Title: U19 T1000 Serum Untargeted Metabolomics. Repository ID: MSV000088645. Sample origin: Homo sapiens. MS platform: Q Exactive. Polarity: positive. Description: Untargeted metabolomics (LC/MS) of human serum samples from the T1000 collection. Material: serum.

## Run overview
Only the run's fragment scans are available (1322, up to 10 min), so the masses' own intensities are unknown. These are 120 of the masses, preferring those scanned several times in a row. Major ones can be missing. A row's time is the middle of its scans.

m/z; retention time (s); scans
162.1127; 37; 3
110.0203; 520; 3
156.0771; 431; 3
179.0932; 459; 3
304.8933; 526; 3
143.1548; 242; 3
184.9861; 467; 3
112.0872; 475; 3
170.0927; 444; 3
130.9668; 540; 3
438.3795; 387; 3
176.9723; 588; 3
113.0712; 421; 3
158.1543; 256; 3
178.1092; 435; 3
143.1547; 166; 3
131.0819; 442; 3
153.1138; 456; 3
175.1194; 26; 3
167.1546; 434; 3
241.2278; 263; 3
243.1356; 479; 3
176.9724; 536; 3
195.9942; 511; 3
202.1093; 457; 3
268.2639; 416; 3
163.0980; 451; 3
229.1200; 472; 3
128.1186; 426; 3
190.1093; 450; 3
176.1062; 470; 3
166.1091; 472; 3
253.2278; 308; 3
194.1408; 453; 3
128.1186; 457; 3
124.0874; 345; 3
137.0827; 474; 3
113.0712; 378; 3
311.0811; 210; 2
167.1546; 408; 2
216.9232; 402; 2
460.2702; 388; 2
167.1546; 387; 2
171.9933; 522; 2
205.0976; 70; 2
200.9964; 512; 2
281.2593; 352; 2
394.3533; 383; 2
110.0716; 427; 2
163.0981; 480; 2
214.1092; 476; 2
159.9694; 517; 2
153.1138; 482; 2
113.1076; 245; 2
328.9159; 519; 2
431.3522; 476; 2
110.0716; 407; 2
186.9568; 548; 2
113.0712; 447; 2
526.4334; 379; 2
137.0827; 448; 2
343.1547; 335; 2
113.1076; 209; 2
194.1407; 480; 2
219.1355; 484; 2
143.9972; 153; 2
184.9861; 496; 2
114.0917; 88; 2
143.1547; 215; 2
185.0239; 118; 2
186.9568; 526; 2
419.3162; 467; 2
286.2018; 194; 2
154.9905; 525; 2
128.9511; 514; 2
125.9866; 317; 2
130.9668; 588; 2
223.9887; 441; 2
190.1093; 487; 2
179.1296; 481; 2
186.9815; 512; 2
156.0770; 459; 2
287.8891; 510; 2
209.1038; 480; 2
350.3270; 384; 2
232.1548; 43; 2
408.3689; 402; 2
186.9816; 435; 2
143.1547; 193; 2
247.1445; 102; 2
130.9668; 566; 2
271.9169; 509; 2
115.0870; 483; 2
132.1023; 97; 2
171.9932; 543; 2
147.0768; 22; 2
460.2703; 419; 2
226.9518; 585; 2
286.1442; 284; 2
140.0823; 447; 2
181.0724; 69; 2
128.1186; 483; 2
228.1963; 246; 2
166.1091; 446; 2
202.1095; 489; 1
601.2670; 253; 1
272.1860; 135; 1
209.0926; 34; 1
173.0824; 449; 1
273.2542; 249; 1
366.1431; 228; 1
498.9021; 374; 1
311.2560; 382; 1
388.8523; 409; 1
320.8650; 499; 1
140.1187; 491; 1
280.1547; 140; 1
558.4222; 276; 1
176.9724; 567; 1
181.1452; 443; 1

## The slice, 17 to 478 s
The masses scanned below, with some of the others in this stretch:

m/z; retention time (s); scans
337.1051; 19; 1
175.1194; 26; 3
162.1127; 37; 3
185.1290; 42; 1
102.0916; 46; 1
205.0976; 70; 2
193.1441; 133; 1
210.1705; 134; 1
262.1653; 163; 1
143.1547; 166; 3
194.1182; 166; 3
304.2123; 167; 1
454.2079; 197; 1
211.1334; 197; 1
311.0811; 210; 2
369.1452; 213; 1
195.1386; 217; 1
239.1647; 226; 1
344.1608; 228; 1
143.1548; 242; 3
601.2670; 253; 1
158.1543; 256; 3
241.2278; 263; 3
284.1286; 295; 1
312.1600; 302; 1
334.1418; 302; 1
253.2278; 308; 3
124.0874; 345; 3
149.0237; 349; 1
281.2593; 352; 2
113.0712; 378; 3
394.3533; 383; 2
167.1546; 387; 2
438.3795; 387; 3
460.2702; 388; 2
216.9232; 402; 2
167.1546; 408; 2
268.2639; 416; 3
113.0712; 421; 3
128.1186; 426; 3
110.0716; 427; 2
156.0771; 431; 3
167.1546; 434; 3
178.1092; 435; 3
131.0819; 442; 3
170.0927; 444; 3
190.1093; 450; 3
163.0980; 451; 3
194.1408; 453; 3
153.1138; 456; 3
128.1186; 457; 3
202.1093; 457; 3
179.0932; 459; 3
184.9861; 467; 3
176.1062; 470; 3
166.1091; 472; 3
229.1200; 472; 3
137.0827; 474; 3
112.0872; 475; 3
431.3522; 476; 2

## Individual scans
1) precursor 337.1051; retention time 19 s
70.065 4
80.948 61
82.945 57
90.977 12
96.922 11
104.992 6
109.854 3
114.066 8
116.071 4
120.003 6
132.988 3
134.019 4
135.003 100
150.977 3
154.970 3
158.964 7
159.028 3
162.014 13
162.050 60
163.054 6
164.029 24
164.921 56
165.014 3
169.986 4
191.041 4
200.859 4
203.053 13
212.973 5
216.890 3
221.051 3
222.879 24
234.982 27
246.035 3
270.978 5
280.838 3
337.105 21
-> Composition C18H18NaO5+; not identified further. This ion alone may not settle the call. Some main peaks are unassigned, so the spectrum may be mixed.

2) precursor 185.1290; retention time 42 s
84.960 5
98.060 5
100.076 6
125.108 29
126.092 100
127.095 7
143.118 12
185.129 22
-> Composition C9H17N2O2+; not identified further. Estimated probability 1.00.
Annotated peaks:
  98.060 C5H8NO+ (C4H9NO lost)
  100.076 C5H10NO+ (C4H7NO lost)
  125.108 C7H13N2+ (C2H4O2 lost)
  126.092 C7H12NO+ (C2H5NO lost)
  143.118 C7H15N2O+ (C2H2O lost)
  185.129 C9H17N2O2+ precursor

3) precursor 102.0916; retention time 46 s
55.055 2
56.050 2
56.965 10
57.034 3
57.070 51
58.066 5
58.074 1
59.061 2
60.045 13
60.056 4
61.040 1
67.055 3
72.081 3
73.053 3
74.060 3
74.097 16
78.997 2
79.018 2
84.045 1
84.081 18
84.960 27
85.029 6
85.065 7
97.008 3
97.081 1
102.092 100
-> Composition C5H12NO+; not identified further. May be an in-source fragment. Estimated probability 1.00.
Annotated peaks:
  57.034 C3H5O+ (C2H7N lost)
  57.070 C4H9+ (CH3NO lost)
  58.066 C3H8N+ (C2H4O lost)
  60.045 C2H6NO+ (C3H6 lost)
  67.055 C5H7+ (H2O + NH3 lost)
  72.081 C4H10N+ (CH2O lost)
  74.060 C3H8NO+ (C2H4 lost)
  74.097 C4H12N+ (CO lost)
  84.081 C5H10N+ (H2O lost)
  85.065 C5H9O+ (NH3 lost)
  102.092 C5H12NO+ precursor

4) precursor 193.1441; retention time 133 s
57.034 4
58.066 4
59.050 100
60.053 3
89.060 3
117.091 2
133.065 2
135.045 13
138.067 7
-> Ion C9H21O4+, likely [M+H]+ of C9H20O4; structure open. Estimated probability 0.98.
Candidates for C9H20O4 [M+H]+, with the chance of each:
  34% 2-[2-(2-hydroxypropoxy)propoxy]propan-1-ol, CC(O)COC(C)COC(C)CO
  28% 3-[3-(3-hydroxypropoxy)propoxy]propan-1-ol, OCCCOCCCOCCCO
  5% 1-[2-(2-hydroxypropoxy)propoxy]propan-2-ol, CC(O)COCC(C)OCC(C)O
  33% other
Annotated peaks:
  59.050 C3H7O+ (C6H14O3 lost)

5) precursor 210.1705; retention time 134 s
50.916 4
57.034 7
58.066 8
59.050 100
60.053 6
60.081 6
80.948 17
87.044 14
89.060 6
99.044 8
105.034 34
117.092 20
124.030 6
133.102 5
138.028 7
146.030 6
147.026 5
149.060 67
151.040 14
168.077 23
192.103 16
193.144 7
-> Appears at about the same time as scan 4, and the two masses fit one molecule, C9H20O4, as [M+H]+ there and [M+NH4]+ here. That would make the ion C9H24NO4+.

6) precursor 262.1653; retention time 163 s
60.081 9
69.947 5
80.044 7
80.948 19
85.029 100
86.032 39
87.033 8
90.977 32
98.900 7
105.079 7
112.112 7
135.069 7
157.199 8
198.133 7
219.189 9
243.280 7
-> Lipid: CAR 5:0;O (C12H23NO5, [M+H]+).
Annotated peaks:
  60.081 C3H10N+
  85.029 C4H5O2+ (C8H19NO3 lost)
  112.112 C7H14N+ (C5H10O5 lost)

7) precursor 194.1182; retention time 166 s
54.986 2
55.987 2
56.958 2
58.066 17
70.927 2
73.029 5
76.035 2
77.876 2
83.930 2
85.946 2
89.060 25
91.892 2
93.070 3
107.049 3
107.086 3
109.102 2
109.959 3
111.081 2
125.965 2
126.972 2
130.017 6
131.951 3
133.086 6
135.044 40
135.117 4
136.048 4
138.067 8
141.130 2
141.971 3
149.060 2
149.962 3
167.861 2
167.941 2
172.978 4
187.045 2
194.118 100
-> Composition C11H16NO2+; not identified further. Estimated probability 0.99.
Candidates, with the chance of each:
  22% (3-carboxyphenyl)methyl-trimethylazanium, C[N+](C)(C)Cc1cccc(C(=O)O)c1 as [M]+
  17% (4-carboxyphenyl)methyl-trimethylazanium, C[N+](C)(C)Cc1ccc(C(=O)O)cc1 as [M]+
  11% 1,3-Benzodioxolylbutanamine, CCC(N)Cc1ccc2c(c1)OCO2 as [M+H]+
  3% C[N+](C)(C)CC(=O)c1ccc(O)cc1 as [M]+ (in silico)
  47% other
Annotated peaks:
  58.066 C3H8N+ (C8H8O2 lost)
  73.029 C3H5O2+ (C8H11N lost)
  93.070 C7H9+ (C4H7NO2 lost)
  107.049 C7H7O+ (C4H9NO lost)
  107.086 C8H11+ (C3H5NO2 lost)
  109.102 C8H13+ (C3H3NO2 lost)
  111.081 C7H11O+ (C4H5NO lost)
  135.044 C8H7O2+ (C3H9N lost)
  135.117 C10H15+ (CHNO2 lost)
  149.060 C9H9O2+ (C2H7N lost)
  194.118 C11H16NO2+ precursor

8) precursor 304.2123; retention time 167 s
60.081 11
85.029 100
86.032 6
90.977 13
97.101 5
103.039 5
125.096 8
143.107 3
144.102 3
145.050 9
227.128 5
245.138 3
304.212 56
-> Lipid: CAR 8:0;O (C15H29NO5, [M+H]+). The places of the oxygens and of any double bond are not determined.
Annotated peaks:
  60.081 C3H10N+
  85.029 C4H5O2+
  97.101 C7H13+
  103.039 C4H7O3+
  125.096 C8H13O+ (C7H17NO4 lost)
  145.050 C6H9O4+ (C9H21NO lost)
  227.128 C12H19O4+
  304.212 C15H30NO5+ precursor

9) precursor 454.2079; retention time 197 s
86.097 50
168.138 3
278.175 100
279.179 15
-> Ion C22H32NO9+, likely [M+H]+ of C22H31NO9; structure open. Estimated probability 0.98. Likely class: Organooxygen compounds.
Candidates for C22H31NO9 [M+H]+, with the chance of each:
  12% O=C(O)C1OC(Oc2cc(CCCCC(=O)N3CCCCC3)ccc2O)C(O)C(O)C1O (in silico)
  10% O=C(O)C1OC(Oc2ccc(CCCCC(=O)N3CCCCC3)cc2O)C(O)C(O)C1O (in silico)
  78% other
Annotated peaks:
  86.097 C5H12N+
  278.175 C16H24NO3+ (C6H8O6 lost)

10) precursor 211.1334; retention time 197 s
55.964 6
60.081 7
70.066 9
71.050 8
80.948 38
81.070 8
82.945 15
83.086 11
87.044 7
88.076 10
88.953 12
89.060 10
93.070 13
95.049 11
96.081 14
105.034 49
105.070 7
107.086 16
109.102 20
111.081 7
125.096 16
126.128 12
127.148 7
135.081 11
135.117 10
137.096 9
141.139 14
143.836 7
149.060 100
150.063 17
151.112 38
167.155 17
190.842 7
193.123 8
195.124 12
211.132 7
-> Ion C12H19O3+, likely [M+H]+ of C12H18O3; structure open. Estimated probability 0.91.
Annotated peaks:
  71.050 C4H7O+ (C8H12O2 lost)
  81.070 C6H9+ (C6H10O3 lost)
  83.086 C6H11+ (C6H8O3 lost)
  87.044 C4H7O2+ (C8H12O lost)
  93.070 C7H9+ (C5H10O3 lost)
  95.049 C6H7O+ (C6H12O2 lost)
  105.034 C7H5O+
  105.070 C8H9+ (C4H10O3 lost)
  107.086 C8H11+ (C4H8O3 lost)
  109.102 C8H13+ (C4H6O3 lost)
  111.081 C7H11O+ (C5H8O2 lost)
  125.096 C8H13O+ (C4H6O2 lost)
  127.148 C9H19+ (C3O3 lost)
  135.081 C9H11O+ (C3H8O2 lost)
  135.117 C10H15+ (C2H4O3 lost)
  137.096 C9H13O+ (C3H6O2 lost)
  149.060 C9H9O2+
  151.112 C10H15O+ (C2H4O2 lost)
  193.123 C12H17O2+ (H2O lost)
  211.132 C12H19O3+ precursor

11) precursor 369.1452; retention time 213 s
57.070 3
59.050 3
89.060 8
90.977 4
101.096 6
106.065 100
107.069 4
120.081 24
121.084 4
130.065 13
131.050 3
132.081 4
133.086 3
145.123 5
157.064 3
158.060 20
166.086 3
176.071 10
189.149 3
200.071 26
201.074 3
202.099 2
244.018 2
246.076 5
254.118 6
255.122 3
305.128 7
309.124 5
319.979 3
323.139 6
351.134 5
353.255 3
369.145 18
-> Ion C20H21N2O5+, likely [M+H]+ of C20H20N2O5; structure open. Estimated probability 0.97. Likely class: Carboxylic acids and derivatives.
Candidates for C20H20N2O5 [M+H]+, with the chance of each:
  13% O=C(O)CC(N=Cc1ccccc1)C(=O)NC(Cc1ccccc1)C(=O)O (in silico)
  5% O=C(O)CC1NC(c2ccccc2)N(C(Cc2ccccc2)C(=O)O)C1=O (in silico)
  82% other
Annotated peaks:
  101.096 C6H13O+
  106.065 C7H8N+
  120.081 C8H10N+
  130.065 C9H8N+
  158.060 C10H8NO+
  176.071 C10H10NO2+ (C10H11NO3 lost)
  200.071 C12H10NO2+ (C8H11NO3 lost)
  246.076 C13H12NO4+ (C7H9NO lost)
  254.118 C16H16NO2+ (C4H5NO3 lost)
  305.128 C19H17N2O2+ (CH2O2 + H2O lost)
  309.124 C18H17N2O3+ (C2H4O2 lost)
  323.139 C19H19N2O3+ (CH2O2 lost)
  351.134 C20H19N2O4+ (H2O lost)
  369.145 C20H21N2O5+ precursor

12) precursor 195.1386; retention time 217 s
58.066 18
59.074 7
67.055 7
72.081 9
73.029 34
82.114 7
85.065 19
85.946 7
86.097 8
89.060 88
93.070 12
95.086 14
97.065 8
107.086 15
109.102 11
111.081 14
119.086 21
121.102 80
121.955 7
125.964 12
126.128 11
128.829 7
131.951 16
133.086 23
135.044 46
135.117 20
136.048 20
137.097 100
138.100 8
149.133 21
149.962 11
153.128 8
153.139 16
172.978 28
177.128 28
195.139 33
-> Composition C12H19O2+; not identified further. Estimated probability 1.00.
Annotated peaks:
  67.055 C5H7+ (C7H12O2 lost)
  73.029 C3H5O2+ (C9H14 lost)
  85.065 C5H9O+ (C7H10O lost)
  93.070 C7H9+ (C5H10O2 lost)
  95.086 C7H11+ (C5H8O2 lost)
  97.065 C6H9O+ (C6H10O lost)
  107.086 C8H11+ (C4H8O2 lost)
  109.102 C8H13+ (C4H6O2 lost)
  111.081 C7H11O+ (C5H8O lost)
  119.086 C9H11+ (C3H8O2 lost)
  121.102 C9H13+ (C3H6O2 lost)
  135.117 C10H15+ (C2H4O2 lost)
  137.097 C9H13O+ (C3H6O lost)
  149.133 C11H17+ (CH2O2 lost)
  153.128 C10H17O+ (C2H2O lost)
  177.128 C12H17O+ (H2O lost)
  195.139 C12H19O2+ precursor

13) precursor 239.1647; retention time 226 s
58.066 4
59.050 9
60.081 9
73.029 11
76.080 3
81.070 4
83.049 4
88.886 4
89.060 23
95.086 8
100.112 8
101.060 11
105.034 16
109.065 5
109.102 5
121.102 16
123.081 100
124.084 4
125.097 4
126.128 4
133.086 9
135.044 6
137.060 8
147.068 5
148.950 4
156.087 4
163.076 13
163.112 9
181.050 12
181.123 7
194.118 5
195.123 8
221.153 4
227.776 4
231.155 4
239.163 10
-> Best ion formula, uncertain: C14H23O3+. Estimated probability 0.88.
Annotated peaks:
  59.050 C3H7O+ (C11H16O2 lost)
  73.029 C3H5O2+ (C11H18O lost)
  95.086 C7H11+ (C7H12O3 lost)
  101.060 C5H9O2+ (C9H14O lost)
  105.034 C7H5O+
  109.065 C7H9O+ (C7H14O2 lost)
  109.102 C8H13+ (C6H10O3 lost)
  121.102 C9H13+ (C5H10O3 lost)
  123.081 C8H11O+ (C6H12O2 lost)
  125.097 C8H13O+ (C6H10O2 lost)
  137.060 C8H9O2+ (C6H14O lost)
  163.112 C11H15O+ (C3H8O2 lost)
  181.123 C11H17O2+ (C3H6O lost)
  239.163 C14H23O3+ precursor

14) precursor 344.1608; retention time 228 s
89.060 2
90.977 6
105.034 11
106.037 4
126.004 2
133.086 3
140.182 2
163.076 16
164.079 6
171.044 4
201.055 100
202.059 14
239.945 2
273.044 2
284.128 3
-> Best ion formula, uncertain: C18H22N3O4+. Estimated probability 0.78.
Annotated peaks:
  105.034 C7H5O+
  163.076 C10H11O2+ (C8H11N3O2 lost)
  201.055 C12H9O3+ (C6H13N3O lost)

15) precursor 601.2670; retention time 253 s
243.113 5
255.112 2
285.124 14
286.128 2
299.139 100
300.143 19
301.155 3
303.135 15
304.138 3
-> Composition C33H37N4O7+; not identified further. Estimated probability 0.95. Likely class: Tetrapyrroles and derivatives.
Annotated peaks:
  243.113 C14H15N2O2+
  285.124 C16H17N2O3+
  299.139 C17H19N2O3+
  303.135 C16H19N2O4+

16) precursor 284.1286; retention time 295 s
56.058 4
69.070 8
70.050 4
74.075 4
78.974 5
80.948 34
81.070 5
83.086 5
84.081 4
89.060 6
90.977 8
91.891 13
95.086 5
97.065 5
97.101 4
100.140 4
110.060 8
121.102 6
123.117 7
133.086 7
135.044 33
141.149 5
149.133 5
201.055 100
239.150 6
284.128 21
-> Composition C17H18NO3+; not identified further. Estimated probability 1.00. Likely class: Benzodioxoles.
Annotated peaks:
  69.070 C5H9+
  81.070 C6H9+
  83.086 C6H11+
  84.081 C5H10N+
  95.086 C7H11+ (C10H7NO3 lost)
  97.065 C6H9O+ (C11H9NO2 lost)
  97.101 C7H13+ (C10H5NO3 lost)
  110.060 C6H8NO+ (C11H10O2 lost)
  121.102 C9H13+ (C8H5NO3 lost)
  135.044 C8H7O2+ (C9H11NO lost)
  201.055 C12H9O3+ (C5H9N lost)
  284.128 C17H18NO3+ precursor

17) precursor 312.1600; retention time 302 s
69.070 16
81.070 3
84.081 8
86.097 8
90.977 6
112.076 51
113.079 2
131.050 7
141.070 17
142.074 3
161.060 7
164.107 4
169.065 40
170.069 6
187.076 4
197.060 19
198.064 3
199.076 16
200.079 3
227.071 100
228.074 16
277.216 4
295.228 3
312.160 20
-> Likely Piperettine, O=C(C=CC=CC=Cc1ccc2c(c1)OCO2)N1CCCCC1 (C19H21NO3, [M+H]+). Estimated probability 0.72. Likely class: Benzodioxoles.
Candidates for C19H21NO3 [M+H]+, with the chance of each:
  72% Piperettine, O=C(C=CC=CC=Cc1ccc2c(c1)OCO2)N1CCCCC1
  28% other
Annotated peaks:
  69.070 C5H9+
  84.081 C5H10N+ tetrahydropyridinium (piperidine type)
  86.097 C5H12N+
  112.076 C6H10NO+
  131.050 C9H7O+ (C10H15NO2 lost)
  141.070 C11H9+ (C8H13NO3 lost)
  161.060 C10H9O2+ (C9H13NO lost)
  169.065 C12H9O+ (C7H13NO2 lost)
  187.076 C12H11O2+ (C7H11NO lost)
  197.060 C13H9O2+ (C6H13NO lost)
  199.076 C13H11O2+ (C6H11NO lost)
  227.071 C14H11O3+ (C5H11N lost)
  312.160 C19H22NO3+ precursor

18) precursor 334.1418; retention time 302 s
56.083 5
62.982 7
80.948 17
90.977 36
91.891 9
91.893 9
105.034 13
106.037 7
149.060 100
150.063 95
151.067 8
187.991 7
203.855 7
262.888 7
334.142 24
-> Comes out with scan 17, and the two masses fit one molecule, C19H21NO3, as [M+H]+ there and [M+Na]+ here. So this ion is probably C19H21NNaO3+.

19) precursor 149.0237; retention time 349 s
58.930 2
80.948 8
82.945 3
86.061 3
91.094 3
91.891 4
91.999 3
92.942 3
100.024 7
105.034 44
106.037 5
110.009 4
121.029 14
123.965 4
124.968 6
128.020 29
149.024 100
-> Composition C8H5O3+; not identified further. Estimated probability 0.96.
Annotated peaks:
  105.034 C7H5O+ (CO2 lost)
  121.029 C7H5O2+ (CO lost)
  149.024 C8H5O3+ precursor

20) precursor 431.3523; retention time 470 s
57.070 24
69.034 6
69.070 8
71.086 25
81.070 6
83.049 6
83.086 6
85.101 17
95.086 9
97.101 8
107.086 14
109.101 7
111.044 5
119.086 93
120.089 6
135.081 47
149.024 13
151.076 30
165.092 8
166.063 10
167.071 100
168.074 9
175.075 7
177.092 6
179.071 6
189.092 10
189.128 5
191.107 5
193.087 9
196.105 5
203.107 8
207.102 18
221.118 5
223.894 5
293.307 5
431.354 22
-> Best ion formula, uncertain: C28H47O3+. Estimated probability 0.57.
Annotated peaks:
  57.070 C4H9+
  69.034 C4H5O+
  69.070 C5H9+
  71.086 C5H11+
  81.070 C6H9+
  83.049 C5H7O+
  83.086 C6H11+
  85.101 C6H13+
  95.086 C7H11+
  97.101 C7H13+
  107.086 C8H11+
  109.101 C8H13+
  111.044 C6H7O2+
  119.086 C9H11+
  135.081 C9H11O+
  149.024 C8H5O3+
  151.076 C9H11O2+
  165.092 C10H13O2+
  167.071 C9H11O3+
  175.075 C11H11O2+
  177.092 C11H13O2+
  179.071 C10H11O3+
  189.092 C12H13O2+
  189.128 C13H17O+
  191.107 C12H15O2+
  193.087 C11H13O3+
  203.107 C13H15O2+
  207.102 C12H15O3+
  221.118 C13H17O3+
  431.354 C28H47O3+ precursor

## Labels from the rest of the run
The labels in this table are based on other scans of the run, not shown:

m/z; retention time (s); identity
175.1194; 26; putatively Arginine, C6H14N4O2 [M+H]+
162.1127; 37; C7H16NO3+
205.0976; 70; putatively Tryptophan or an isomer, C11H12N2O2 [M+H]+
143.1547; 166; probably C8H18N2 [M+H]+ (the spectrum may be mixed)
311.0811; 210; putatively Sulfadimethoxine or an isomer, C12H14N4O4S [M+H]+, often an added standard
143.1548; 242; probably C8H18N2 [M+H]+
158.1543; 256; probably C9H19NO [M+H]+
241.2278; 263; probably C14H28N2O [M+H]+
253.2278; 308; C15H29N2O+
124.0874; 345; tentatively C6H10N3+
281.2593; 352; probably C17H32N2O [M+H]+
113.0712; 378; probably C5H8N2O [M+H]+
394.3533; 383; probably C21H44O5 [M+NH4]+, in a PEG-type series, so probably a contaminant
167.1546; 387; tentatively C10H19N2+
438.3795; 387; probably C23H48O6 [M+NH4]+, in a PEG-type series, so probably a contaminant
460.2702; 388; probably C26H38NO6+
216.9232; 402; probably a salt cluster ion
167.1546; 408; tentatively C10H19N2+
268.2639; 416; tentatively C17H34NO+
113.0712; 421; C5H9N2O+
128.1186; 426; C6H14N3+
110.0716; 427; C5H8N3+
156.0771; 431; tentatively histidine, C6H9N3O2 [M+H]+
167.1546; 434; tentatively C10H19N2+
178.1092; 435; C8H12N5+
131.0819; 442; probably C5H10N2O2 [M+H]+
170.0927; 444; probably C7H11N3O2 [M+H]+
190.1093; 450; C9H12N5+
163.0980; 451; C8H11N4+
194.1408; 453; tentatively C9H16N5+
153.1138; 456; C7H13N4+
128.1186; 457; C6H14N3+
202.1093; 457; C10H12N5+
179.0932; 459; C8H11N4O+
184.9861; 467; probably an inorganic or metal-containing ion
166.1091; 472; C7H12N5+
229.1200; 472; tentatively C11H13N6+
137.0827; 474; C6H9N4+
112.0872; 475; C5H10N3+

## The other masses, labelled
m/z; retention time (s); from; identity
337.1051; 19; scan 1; probably C18H18NaO5+ (the spectrum may be mixed)
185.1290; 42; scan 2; C9H17N2O2+
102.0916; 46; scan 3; C5H12NO+
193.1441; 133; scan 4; probably C9H20O4 [M+H]+
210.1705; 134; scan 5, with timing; probably [M+NH4]+ of the molecule that gives 193.1441 (C9H20O4)
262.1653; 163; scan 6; CAR 5:0;O, C12H23NO5 [M+H]+
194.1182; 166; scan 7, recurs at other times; C11H16NO2+ (perhaps background, or a peak's tail)
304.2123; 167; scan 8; CAR 8:0;O, C15H29NO5 [M+H]+
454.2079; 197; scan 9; probably C22H31NO9 [M+H]+
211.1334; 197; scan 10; probably C12H18O3 [M+H]+
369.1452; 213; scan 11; probably C20H20N2O5 [M+H]+
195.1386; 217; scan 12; C12H19O2+
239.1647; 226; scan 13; tentatively C14H23O3+
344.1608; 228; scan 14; tentatively C18H22N3O4+
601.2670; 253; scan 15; C33H37N4O7+
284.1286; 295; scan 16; C17H18NO3+
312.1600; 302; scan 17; likely Piperettine, C19H21NO3 [M+H]+
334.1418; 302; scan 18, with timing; probably [M+Na]+ of the molecule that gives 312.1600 (likely Piperettine)
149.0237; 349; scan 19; C8H5O3+
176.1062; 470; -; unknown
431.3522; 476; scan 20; tentatively C28H47O3+

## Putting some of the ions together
- At 133 s, 2 masses probably come from one molecule, C9H20O4: 193.1441 [M+H]+ and 210.1705 [M+NH4]+.
- At 302 s, 2 masses probably come from one molecule, likely Piperettine (C19H21NO3): 312.1600 [M+H]+ and 334.1418 [M+Na]+.